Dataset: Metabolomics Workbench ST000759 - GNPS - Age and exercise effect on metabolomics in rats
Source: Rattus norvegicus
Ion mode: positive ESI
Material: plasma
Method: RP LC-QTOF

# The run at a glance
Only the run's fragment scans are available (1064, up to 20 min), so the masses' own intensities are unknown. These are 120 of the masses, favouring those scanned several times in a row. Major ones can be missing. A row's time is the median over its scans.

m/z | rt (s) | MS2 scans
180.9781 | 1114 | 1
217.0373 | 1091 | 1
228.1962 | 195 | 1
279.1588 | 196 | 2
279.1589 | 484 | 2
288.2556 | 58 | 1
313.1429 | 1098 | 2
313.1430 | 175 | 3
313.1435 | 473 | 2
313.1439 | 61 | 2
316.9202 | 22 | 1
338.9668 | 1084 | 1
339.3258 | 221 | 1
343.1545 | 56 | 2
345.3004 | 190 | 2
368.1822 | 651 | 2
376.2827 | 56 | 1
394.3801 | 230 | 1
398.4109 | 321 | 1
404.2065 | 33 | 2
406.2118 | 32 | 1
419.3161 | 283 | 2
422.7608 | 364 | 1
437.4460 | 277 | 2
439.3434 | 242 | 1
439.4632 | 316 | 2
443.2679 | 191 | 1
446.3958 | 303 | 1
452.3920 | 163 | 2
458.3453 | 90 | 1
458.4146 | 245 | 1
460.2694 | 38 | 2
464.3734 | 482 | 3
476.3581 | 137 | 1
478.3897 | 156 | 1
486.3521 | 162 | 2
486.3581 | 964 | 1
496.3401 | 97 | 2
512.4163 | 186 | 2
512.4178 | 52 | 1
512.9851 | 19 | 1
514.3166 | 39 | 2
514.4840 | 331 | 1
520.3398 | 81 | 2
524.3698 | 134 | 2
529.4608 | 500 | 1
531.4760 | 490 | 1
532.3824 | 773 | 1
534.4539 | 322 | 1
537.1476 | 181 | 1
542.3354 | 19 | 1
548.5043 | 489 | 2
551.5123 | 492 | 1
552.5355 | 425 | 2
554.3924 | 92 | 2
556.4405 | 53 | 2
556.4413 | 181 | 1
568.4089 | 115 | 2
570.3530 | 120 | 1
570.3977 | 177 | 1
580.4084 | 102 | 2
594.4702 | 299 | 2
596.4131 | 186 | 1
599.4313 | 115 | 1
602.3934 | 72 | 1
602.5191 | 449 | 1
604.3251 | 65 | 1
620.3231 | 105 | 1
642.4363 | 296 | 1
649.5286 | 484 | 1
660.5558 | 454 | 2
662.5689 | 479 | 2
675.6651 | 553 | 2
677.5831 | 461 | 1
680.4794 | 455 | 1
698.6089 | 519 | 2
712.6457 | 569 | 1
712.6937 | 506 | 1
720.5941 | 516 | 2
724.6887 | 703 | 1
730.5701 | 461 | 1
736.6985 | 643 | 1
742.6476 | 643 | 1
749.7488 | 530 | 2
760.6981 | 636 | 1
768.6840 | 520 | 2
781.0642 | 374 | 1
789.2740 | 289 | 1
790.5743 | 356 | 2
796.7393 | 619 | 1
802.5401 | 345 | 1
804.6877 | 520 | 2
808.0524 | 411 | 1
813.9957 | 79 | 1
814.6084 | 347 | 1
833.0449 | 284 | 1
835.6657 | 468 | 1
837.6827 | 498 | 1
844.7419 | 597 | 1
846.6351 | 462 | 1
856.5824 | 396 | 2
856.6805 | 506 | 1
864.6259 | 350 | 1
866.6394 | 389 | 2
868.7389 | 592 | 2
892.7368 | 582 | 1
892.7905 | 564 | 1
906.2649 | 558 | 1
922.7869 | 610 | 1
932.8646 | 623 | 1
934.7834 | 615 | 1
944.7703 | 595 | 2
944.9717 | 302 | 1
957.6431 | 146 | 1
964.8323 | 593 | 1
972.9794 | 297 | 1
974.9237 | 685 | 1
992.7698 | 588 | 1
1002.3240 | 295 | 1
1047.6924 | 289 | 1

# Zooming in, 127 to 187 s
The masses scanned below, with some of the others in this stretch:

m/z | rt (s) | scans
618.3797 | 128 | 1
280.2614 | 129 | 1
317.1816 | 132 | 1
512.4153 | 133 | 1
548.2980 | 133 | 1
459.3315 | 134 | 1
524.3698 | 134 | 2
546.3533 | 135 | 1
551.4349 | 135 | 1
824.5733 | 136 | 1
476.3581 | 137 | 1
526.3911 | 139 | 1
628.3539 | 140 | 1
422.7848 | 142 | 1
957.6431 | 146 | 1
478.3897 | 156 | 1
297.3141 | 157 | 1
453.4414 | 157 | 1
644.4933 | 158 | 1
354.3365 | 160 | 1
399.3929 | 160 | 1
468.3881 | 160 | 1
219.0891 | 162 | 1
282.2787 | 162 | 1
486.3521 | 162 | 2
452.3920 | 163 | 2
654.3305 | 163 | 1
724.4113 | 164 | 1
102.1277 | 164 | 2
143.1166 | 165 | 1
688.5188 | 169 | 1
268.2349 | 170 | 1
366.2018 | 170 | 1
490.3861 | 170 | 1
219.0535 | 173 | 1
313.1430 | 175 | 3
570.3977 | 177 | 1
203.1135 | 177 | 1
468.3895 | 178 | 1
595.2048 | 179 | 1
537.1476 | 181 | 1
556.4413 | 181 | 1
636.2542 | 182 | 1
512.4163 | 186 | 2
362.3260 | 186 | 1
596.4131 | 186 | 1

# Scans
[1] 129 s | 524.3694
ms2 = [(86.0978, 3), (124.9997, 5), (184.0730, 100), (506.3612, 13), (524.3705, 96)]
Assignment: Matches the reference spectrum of LPC 18:0: C26H54NO7P, ion [M+H]+. (lysophosphatidylcholine).
Assigned peaks:
184.0730 C5H15NO4P+
506.3612 C26H53NO6P+ loss of H2O
524.3705 precursor

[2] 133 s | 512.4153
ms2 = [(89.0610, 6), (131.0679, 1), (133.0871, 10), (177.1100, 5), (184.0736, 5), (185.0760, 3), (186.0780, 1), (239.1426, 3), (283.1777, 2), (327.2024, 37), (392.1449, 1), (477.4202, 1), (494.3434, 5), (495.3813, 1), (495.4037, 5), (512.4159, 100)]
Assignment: C26H58NO8+; most likely C26H54O8 as [M+NH4]+. No structure assigned. Likely class: Organooxygen compounds.
Ranked candidates for C26H54O8 [M+NH4]+:
Dodecylheptaglycol, CCCCCCCCCCCCOCCOCCOCCOCCOCCOCCOCCO 0.13
CCCCCCCCCCC(C)OCCOCCOCCOCCOCCOCCOCCO (in silico) 0.07
CCCCCCCC(CCCC)OCCOCCOCCOCCOCCOCCOCCO 0.06
something else 0.74
Assigned peaks:
89.0610 C4H9O2+
133.0871 C6H13O3+
283.1777 C12H27O7+
327.2024 C14H31O8+
512.4159 precursor

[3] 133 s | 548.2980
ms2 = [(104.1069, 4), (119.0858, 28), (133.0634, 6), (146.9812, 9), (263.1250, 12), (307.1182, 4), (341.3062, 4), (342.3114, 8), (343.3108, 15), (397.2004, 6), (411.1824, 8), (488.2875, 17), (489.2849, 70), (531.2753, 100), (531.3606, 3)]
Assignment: Ion formula probably C33H42NO6+. A better scan would help confirm this.
Assigned peaks:
119.0858 C9H11+
397.2004 C24H29O5+
411.1824 C24H27O6+
489.2849 C31H39NO4+•
531.2753 C33H39O6+ loss of NH3

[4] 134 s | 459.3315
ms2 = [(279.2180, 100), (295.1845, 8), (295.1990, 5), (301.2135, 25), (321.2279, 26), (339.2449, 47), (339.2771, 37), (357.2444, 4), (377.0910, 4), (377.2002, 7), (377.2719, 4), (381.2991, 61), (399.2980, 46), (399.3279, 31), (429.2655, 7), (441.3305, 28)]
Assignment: Composition C25H47O7+; not identified further. Another ion of the same compound would help confirm this.

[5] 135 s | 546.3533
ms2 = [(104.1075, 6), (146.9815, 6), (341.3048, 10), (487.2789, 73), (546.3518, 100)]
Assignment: Appears at about the same time as scan 1, and the two masses fit one molecule, C26H54NO7P, as [M+H]+ there and [M+Na]+ here. C26H54NO7P, seen as [M+Na]+: LPC 18:0. Class: lysophosphatidylcholine.
Assigned peaks:
104.1075 C5H14NO+
146.9815 C2H5NaO4P+
341.3048 C21H41O3+
487.2789 C23H45NaO7P+ loss of C3H9N
546.3518 precursor

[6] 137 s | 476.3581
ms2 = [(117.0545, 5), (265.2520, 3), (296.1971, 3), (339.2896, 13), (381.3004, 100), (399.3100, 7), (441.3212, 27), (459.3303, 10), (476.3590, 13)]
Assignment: Ion formula probably C25H50NO7+.
Assigned peaks:
117.0545 C5H9O3+
339.2896 C21H39O3+
381.3004 C23H41O4+
399.3100 C23H43O5+ loss of C2H7NO2
441.3212 C25H45O6+ loss of H2O + NH3
459.3303 C25H47O7+ loss of NH3
476.3590 precursor

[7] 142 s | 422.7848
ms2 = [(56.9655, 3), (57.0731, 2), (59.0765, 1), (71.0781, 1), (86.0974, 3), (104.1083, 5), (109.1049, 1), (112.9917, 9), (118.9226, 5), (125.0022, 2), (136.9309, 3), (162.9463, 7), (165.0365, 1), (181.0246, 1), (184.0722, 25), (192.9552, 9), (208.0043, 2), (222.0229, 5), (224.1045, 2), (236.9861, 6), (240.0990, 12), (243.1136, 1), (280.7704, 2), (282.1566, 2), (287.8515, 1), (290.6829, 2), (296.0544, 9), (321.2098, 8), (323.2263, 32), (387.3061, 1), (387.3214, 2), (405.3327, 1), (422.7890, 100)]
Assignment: Fragments with one fitting formula: 104.1083 C5H14NO+, 86.0974 C5H12N+. Possible markers: 104.1083 (choline).

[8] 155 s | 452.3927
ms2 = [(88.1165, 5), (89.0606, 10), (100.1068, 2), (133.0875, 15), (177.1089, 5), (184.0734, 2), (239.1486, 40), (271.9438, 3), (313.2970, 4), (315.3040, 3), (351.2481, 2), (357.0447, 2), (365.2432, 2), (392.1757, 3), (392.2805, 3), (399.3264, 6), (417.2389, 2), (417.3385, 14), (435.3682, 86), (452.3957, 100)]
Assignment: C24H54NO6+; most likely C24H50O6 as [M+NH4]+. No structure assigned. A better scan would help confirm this.
Ranked candidates for C24H50O6 [M+NH4]+:
CCCCCCCCCCCCCCOCCOCCOCCOCCOCCO 0.35
CCCCCCCCCCCCC(C)OCCOCCOCCOCCOCCO (in silico) 0.04
something else 0.61
Assigned peaks:
239.1486 C10H23O6+
435.3682 C24H51O6+ loss of NH3
452.3957 precursor

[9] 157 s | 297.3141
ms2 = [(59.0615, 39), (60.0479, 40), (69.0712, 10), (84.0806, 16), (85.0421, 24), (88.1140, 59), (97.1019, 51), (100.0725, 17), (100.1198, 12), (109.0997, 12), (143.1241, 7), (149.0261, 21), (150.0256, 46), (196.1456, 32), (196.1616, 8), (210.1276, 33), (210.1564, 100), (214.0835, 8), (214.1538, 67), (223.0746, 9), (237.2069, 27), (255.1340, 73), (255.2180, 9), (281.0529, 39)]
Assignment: Fragments with one fitting formula: 97.1019 C7H13+, 84.0806 C5H10N+, 59.0615 C2H7N2+. Possible markers: 84.0806 (lysine or pipecolate immonium).

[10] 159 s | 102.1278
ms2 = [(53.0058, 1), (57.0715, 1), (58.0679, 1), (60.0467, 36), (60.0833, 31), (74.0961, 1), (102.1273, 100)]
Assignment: Ion formula probably C6H16N+.

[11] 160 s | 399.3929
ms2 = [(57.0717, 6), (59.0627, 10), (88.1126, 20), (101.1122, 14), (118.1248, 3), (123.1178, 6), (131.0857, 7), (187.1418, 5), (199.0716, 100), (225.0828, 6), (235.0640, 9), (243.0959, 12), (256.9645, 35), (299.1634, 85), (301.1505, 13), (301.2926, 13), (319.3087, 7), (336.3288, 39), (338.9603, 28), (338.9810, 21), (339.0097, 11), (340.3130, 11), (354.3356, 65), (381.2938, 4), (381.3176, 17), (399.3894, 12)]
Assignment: Neutral losses: C2H7N to 354.3356. Fragments with one fitting formula: 131.0857 C10H11+, 123.1178 C9H15+, 88.1126 C5H14N+.

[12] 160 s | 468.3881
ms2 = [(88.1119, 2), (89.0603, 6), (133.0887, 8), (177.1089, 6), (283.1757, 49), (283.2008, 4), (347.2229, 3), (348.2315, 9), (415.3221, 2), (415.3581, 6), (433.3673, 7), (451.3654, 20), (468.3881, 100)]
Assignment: [M+NH4]+ of C24H50O7; a weak lead is Hexaethylene glycol monododecyl ether, CCCCCCCCCCCCOCCOCCOCCOCCOCCOCCO or something close to it. Likely class: Organooxygen compounds.
Ranked candidates for C24H50O7 [M+NH4]+:
Hexaethylene glycol monododecyl ether, CCCCCCCCCCCCOCCOCCOCCOCCOCCOCCO 0.26
CCCCCCCCCCC(C)OCCOCCOCCOCCOCCOCCO (in silico) 0.04
CCCCCCCC(CCCC)OCCOCCOCCOCCOCCOCCO 0.03
something else 0.67
Assigned peaks:
283.1757 C12H27O7+
451.3654 C24H51O7+ loss of NH3
468.3881 precursor

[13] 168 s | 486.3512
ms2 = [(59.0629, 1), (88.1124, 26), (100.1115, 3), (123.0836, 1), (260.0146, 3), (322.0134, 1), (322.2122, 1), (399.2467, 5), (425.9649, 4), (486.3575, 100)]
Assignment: Fragments with one fitting formula: 100.1115 C6H14N+, 88.1124 C5H14N+.

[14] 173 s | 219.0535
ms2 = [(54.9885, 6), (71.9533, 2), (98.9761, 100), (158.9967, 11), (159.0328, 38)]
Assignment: Likely metal adduct ion.

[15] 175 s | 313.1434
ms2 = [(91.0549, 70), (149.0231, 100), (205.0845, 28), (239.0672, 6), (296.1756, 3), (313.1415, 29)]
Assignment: Likely Benzyl butyl phthalate, CCCCOC(=O)c1ccccc1C(=O)OCc1ccccc1 or a close isomer (C19H20O4, [M+H]+). Likely class: Benzene and substituted derivatives.
Ranked candidates for C19H20O4 [M+H]+:
Benzyl butyl phthalate, CCCCOC(=O)c1ccccc1C(=O)OCc1ccccc1 0.45
something else 0.55
Assigned peaks:
91.0549 C7H7+
149.0231 C8H5O3+
313.1415 precursor

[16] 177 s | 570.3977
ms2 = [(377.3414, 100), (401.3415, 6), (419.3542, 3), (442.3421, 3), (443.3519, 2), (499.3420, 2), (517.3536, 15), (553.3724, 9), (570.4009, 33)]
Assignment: [M+NH4]+ of C31H52O8; a weak lead is CCCCCCCCCCCCCCCCCCCc1cc(O)cc(OC2OC(C(=O)O)C(O)C(O)C2O)c1 or something close to it.
Assigned peaks:
377.3414 C25H45O2+
401.3415 C27H45O2+
517.3536 C31H49O6+ loss of 2 H2O + NH3
553.3724 C31H53O8+ loss of NH3
570.4009 precursor

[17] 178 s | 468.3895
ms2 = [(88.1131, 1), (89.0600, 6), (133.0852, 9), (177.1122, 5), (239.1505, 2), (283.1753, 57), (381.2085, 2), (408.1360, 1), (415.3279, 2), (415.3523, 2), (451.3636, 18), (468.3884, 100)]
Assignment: [M+NH4]+ of C24H50O7; a weak lead is Hexaethylene glycol monododecyl ether, CCCCCCCCCCCCOCCOCCOCCOCCOCCOCCO or something close to it. Likely class: Organooxygen compounds.
Ranked candidates for C24H50O7 [M+NH4]+:
Hexaethylene glycol monododecyl ether, CCCCCCCCCCCCOCCOCCOCCOCCOCCOCCO 0.27
CCCCCCCCCCC(C)OCCOCCOCCOCCOCCOCCO (in silico) 0.04
CCCCCCCC(CCCC)OCCOCCOCCOCCOCCOCCO 0.03
something else 0.66
Assigned peaks:
283.1753 C12H27O7+
451.3636 C24H51O7+ loss of NH3
468.3884 precursor

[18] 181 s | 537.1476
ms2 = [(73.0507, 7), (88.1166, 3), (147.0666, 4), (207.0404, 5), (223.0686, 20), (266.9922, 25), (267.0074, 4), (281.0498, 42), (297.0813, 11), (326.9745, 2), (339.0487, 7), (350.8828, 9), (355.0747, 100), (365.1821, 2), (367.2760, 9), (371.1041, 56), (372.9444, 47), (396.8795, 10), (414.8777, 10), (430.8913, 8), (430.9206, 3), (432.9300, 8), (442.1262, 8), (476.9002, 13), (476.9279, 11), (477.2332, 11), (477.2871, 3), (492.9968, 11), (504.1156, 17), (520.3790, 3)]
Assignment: Likely siloxane background ion. A better scan would help confirm this.

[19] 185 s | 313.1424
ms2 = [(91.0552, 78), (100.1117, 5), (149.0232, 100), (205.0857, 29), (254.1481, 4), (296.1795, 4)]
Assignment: Likely Benzyl butyl phthalate, CCCCOC(=O)c1ccccc1C(=O)OCc1ccccc1 or a close isomer (C19H20O4, [M+H]+). Likely class: Benzene and substituted derivatives.
Ranked candidates for C19H20O4 [M+H]+:
Benzyl butyl phthalate, CCCCOC(=O)c1ccccc1C(=O)OCc1ccccc1 0.45
something else 0.55
Assigned peaks:
91.0552 C7H7+
149.0232 C8H5O3+
205.0857 C12H13O3+

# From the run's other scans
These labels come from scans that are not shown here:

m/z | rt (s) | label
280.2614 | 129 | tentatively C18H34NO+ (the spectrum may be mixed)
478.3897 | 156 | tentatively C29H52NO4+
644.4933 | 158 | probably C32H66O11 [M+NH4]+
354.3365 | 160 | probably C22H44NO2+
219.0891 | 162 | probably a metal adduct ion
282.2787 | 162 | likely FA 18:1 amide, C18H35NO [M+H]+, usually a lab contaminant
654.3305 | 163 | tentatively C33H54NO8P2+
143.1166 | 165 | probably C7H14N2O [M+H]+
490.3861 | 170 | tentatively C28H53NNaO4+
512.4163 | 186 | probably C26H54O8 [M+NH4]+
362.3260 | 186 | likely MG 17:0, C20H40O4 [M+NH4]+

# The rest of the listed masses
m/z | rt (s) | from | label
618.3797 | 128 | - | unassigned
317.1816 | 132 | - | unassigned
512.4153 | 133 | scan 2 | probably C26H54O8 [M+NH4]+
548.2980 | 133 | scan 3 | tentatively C33H42NO6+
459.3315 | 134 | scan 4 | probably C25H47O7+
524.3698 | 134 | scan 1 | putatively LPC 18:0, C26H54NO7P [M+H]+
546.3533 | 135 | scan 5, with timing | probably [M+Na]+ of the molecule that gives 524.3698 (putatively LPC 18:0)
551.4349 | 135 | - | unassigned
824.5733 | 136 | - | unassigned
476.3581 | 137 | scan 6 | tentatively C25H50NO7+
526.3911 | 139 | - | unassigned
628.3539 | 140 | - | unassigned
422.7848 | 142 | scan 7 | unassigned
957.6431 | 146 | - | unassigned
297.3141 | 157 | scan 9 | unassigned
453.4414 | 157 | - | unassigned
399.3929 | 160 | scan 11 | unassigned
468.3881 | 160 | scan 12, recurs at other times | tentatively Hexaethylene glycol monododecyl ether or an isomer, C24H50O7 [M+NH4]+, usually a lab contaminant (perhaps background, or a peak's tail)
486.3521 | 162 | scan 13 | unassigned
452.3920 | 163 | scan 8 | probably C24H50O6 [M+NH4]+
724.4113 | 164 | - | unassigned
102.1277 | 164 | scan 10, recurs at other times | tentatively C6H16N+ (perhaps background, or a peak's tail)
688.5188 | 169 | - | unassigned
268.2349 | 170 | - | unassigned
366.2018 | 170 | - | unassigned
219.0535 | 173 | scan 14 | probably a metal adduct ion
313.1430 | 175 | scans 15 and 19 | likely Benzyl butyl phthalate or an isomer, C19H20O4 [M+H]+, usually a lab contaminant
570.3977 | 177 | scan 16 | tentatively CCCCCCCCCCCCCCCCCCCc1cc(O)cc(OC2OC(C(=O)O)C(O)C(O)C2O)c1 or an isomer, C31H52O8 [M+NH4]+
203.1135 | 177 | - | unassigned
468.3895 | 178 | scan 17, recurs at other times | tentatively Hexaethylene glycol monododecyl ether or an isomer, C24H50O7 [M+NH4]+, usually a lab contaminant (perhaps background, or a peak's tail)
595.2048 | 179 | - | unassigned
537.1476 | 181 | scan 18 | probably a siloxane background ion
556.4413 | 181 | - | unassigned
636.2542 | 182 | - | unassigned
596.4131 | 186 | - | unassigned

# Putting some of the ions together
- At 134 s, 2 masses probably come from one molecule, putatively LPC 18:0 (C26H54NO7P): 524.3698 [M+H]+ and 546.3533 [M+Na]+.